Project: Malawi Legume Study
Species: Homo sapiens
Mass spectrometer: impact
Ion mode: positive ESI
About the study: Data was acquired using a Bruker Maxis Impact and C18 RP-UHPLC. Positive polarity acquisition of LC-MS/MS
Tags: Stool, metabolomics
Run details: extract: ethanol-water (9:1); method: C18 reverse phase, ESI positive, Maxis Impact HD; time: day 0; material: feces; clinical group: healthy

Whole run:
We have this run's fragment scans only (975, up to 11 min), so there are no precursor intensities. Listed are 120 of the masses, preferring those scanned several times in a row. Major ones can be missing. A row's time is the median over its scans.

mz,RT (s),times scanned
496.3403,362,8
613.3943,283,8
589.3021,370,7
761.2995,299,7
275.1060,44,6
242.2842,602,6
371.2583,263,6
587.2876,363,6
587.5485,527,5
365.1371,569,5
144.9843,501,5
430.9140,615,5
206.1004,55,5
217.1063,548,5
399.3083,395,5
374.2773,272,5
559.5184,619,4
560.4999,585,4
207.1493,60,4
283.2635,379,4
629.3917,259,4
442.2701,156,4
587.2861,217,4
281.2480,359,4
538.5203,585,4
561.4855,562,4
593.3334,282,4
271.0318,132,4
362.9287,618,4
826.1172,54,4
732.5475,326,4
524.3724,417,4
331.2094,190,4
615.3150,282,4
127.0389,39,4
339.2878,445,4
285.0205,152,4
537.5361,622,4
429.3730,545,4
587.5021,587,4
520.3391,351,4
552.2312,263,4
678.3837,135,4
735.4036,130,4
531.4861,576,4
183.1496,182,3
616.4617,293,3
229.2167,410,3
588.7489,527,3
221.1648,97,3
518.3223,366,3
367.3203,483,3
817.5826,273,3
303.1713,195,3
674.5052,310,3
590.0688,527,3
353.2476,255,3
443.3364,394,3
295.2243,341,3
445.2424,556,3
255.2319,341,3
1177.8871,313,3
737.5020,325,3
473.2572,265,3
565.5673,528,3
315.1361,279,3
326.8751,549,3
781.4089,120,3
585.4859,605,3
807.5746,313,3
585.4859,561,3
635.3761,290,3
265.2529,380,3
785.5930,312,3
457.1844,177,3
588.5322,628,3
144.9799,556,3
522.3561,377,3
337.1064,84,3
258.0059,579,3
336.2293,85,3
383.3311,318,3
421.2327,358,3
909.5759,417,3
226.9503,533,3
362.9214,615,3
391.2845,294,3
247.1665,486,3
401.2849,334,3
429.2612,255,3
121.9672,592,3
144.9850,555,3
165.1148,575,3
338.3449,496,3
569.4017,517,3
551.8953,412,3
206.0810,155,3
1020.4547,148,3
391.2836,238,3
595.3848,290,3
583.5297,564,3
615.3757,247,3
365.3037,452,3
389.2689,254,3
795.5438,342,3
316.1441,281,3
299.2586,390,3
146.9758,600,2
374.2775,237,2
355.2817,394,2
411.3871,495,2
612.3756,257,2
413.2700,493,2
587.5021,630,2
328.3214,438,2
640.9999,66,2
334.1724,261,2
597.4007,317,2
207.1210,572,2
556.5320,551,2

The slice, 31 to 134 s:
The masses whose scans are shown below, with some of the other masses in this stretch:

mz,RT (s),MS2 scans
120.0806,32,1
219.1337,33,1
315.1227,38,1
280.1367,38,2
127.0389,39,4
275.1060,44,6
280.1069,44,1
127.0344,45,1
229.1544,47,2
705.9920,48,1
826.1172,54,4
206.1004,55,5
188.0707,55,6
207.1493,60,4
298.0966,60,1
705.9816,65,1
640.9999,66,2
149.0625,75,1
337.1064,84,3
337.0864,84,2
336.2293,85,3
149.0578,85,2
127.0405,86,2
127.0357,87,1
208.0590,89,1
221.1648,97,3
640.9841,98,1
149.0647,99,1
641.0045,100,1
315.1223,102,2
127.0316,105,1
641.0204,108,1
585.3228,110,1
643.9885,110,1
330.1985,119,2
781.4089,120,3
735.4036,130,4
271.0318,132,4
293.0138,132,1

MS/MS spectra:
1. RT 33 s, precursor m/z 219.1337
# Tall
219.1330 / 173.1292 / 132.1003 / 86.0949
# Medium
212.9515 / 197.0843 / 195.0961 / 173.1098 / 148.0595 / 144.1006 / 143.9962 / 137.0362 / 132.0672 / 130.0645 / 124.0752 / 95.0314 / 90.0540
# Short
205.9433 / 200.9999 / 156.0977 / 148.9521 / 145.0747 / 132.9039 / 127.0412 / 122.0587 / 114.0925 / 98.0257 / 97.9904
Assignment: Assigned ions: 173.1292 C8H17N2O2+, 124.0752 C7H10NO+, 90.0540 C3H8NO2+. Ion C9H19N2O4+, likely [M+H]+ of C9H18N2O4; structure open.

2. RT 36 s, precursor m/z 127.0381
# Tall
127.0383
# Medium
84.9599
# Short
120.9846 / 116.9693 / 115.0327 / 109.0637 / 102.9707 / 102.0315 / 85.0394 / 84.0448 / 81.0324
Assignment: Reads as inorganic or metal-containing ion.

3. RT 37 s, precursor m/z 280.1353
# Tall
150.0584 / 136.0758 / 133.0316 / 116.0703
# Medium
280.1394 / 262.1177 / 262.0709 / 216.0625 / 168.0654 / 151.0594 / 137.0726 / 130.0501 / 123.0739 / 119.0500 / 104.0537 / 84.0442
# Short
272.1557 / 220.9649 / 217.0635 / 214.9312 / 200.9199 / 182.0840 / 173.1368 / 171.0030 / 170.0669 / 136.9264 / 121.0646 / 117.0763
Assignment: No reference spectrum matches. No confident formula. Small ions: 136.0758 C8H10NO+, 121.0646 C8H9O+, 116.0703 C5H10NO2+, 84.0442 C4H6NO+.

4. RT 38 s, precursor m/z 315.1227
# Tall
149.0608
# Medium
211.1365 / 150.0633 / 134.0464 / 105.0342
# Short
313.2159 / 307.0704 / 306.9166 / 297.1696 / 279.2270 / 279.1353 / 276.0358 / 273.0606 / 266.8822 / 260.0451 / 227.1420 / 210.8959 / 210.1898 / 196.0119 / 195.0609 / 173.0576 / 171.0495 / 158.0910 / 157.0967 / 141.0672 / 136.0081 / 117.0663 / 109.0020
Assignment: Assigned ions: 227.1420 C16H19O+, 105.0342 C7H5O+. Ion formula probably C18H19O5+.

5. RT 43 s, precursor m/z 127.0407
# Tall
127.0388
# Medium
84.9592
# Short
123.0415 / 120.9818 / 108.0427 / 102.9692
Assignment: Reads as inorganic or metal-containing ion. A better scan would help confirm this.

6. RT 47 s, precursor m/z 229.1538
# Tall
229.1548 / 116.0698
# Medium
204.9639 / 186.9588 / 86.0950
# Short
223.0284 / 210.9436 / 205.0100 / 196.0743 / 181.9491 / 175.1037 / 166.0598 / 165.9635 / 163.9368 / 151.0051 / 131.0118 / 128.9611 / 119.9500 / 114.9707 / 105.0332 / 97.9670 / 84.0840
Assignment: Ion C11H21N2O3+, likely [M+H]+ of C11H20N2O3; structure open. Likely class: Carboxylic acids and derivatives. A better scan would help confirm this.
Candidates for C11H20N2O3 [M+H]+, with the chance of each: H-Ile-Pro-OH, CCC(C)C(N)C(=O)N1CCCC1C(=O)O (9%); Leucylproline, CC(C)CC(N)C(=O)N1CCCC1C(=O)O (7%); other (84%)

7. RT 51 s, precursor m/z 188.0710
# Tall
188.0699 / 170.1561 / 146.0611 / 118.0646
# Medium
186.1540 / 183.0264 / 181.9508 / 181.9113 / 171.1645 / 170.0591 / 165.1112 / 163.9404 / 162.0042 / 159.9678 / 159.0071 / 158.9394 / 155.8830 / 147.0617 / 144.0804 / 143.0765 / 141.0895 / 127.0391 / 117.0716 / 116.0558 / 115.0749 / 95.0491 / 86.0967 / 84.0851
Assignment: Fragments: 170.0591 C11H8NO+, 144.0804 C10H10N+, 118.0646 C8H8N+, 95.0491 C6H7O+. Ion formula probably C11H10NO2+.

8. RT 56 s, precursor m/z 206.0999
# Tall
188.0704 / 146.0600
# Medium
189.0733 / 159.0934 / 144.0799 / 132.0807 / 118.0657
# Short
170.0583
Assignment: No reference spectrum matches. No confident formula. Small ions: 132.0807 C9H10N+, 118.0657 C8H8N+.

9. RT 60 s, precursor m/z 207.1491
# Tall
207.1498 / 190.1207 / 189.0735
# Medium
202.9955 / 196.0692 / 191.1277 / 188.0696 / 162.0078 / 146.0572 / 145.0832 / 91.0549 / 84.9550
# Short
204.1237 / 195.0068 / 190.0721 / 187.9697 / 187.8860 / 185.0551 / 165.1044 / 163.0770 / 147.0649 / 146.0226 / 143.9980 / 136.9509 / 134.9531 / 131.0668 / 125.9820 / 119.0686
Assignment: Ion formula probably C12H19N2O+.

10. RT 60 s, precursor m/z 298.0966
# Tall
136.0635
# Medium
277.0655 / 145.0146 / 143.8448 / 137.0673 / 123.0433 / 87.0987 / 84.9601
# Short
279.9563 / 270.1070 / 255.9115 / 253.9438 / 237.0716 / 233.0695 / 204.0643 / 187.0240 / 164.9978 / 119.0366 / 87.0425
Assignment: Ion C11H16N5O3S+, likely [M+H]+ of C11H15N5O3S; structure open.
Candidates for C11H15N5O3S [M+H]+, with the chance of each: 5'-methylthioadenosine, CSCC1OC(n2cnc3c(N)ncnc32)C(O)C1O (9%); CSC1C(O)C(CO)OC1n1cnc2c(N)ncnc21 (7%); 2-(6-aminopurin-9-yl)-5-(1-sulfanylethyl)oxolane-3,4-diol, CC(S)C1OC(n2cnc3c(N)ncnc32)C(O)C1O (4%); other (80%)

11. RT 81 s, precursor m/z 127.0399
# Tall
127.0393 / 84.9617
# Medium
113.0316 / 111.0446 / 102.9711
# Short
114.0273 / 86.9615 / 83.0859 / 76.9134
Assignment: Reads as inorganic or metal-containing ion. A better scan would help confirm this.

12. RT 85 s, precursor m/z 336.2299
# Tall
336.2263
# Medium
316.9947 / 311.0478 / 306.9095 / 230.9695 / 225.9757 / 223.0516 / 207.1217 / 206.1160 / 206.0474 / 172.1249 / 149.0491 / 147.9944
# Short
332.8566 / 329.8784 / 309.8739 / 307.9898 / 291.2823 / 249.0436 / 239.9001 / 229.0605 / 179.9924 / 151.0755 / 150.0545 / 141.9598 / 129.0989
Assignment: Ion formula probably C18H30N3O3+. A better scan would help confirm this.

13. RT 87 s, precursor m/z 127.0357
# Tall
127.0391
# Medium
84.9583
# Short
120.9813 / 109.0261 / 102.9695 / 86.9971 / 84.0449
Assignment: Reads as inorganic or metal-containing ion.

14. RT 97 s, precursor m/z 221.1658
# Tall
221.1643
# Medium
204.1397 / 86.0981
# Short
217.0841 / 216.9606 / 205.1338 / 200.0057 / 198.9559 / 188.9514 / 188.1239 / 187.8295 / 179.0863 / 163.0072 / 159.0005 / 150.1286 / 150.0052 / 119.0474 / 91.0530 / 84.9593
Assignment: Composition C13H21N2O+; not identified further. A better scan would help confirm this.

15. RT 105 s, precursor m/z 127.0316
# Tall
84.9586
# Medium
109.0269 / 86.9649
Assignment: Reads as inorganic or metal-containing ion. A better scan would help confirm this.

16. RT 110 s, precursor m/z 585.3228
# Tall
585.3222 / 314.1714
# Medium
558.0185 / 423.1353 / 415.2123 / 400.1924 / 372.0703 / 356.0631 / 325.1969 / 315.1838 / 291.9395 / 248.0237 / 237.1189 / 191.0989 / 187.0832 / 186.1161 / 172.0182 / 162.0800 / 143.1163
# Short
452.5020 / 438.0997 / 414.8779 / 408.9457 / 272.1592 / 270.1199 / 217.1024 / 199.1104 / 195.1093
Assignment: Ion C26H45N6O9+, likely [M+H]+ of C26H44N6O9; structure open. Likely class: Polypeptides. A better scan would help confirm this.
Candidates for C26H44N6O9 [M+H]+, with the chance of each: CC(N)C(=O)NC(C(=O)NC(C(=O)N1CCCC1C(=O)N1CCCC1C(=O)NC(C(=O)O)C(C)O)C(C)O)C(C)C (in silico) (12%); other (88%)

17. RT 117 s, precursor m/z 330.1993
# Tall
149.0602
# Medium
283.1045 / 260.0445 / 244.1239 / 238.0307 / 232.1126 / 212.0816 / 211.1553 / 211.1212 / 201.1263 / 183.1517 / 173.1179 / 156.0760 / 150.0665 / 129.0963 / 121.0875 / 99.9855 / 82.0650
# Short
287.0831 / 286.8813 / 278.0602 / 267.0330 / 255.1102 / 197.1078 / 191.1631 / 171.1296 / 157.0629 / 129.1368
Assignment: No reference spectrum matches. No confident formula. Small ions: 173.1179 C9H17O3+, 82.0650 C5H8N+.

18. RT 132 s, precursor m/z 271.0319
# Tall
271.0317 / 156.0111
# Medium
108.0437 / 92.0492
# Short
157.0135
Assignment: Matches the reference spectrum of sulfamethizole. Formula C9H10N4O2S2, ion [M+H]+, structure Cc1nnc(NS(=O)(=O)c2ccc(N)cc2)s1. No standard was run, so an isomer is possible.

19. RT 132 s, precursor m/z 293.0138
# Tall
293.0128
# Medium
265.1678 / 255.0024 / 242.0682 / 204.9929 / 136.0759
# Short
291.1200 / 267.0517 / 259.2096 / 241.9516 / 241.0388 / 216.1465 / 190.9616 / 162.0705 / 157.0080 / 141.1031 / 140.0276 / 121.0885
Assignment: Appears at about the same time as scan 18, and the two masses fit one molecule, C9H10N4O2S2, as [M+H]+ there and [M+Na]+ here. The ion is then C9H10N4NaO2S2+.

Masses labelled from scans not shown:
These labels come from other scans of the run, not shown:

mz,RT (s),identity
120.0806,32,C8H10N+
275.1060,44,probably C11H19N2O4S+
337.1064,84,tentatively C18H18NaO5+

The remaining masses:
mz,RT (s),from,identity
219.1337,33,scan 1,probably C9H18N2O4 [M+H]+
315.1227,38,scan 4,tentatively C18H19O5+
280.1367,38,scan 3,not assigned
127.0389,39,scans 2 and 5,probably an inorganic or metal-containing ion
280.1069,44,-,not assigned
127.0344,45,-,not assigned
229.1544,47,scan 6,probably C11H20N2O3 [M+H]+
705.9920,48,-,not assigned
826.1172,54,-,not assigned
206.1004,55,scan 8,not assigned
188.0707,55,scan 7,tentatively C11H10NO2+
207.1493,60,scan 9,tentatively C12H19N2O+
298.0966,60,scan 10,probably C11H15N5O3S [M+H]+
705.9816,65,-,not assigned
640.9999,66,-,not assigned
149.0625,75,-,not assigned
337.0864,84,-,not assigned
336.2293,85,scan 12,tentatively C18H30N3O3+
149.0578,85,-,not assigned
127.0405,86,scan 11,probably an inorganic or metal-containing ion
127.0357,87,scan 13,probably an inorganic or metal-containing ion
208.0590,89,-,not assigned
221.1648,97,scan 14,probably C13H21N2O+
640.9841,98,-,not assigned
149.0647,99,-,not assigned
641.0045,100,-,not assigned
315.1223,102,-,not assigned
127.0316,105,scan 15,probably an inorganic or metal-containing ion
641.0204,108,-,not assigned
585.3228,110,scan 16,probably C26H44N6O9 [M+H]+
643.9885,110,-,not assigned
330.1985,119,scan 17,not assigned
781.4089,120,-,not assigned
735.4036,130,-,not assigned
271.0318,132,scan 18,"putatively sulfamethizole, C9H10N4O2S2 [M+H]+, often an added standard"
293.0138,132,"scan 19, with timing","probably [M+Na]+ of the molecule that gives 271.0318 (putatively sulfamethizole), often an added standard"

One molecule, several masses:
- At 132 s, 2 masses probably come from one molecule, putatively sulfamethizole (C9H10N4O2S2), often an added standard: 271.0318 [M+H]+ and 293.0138 [M+Na]+.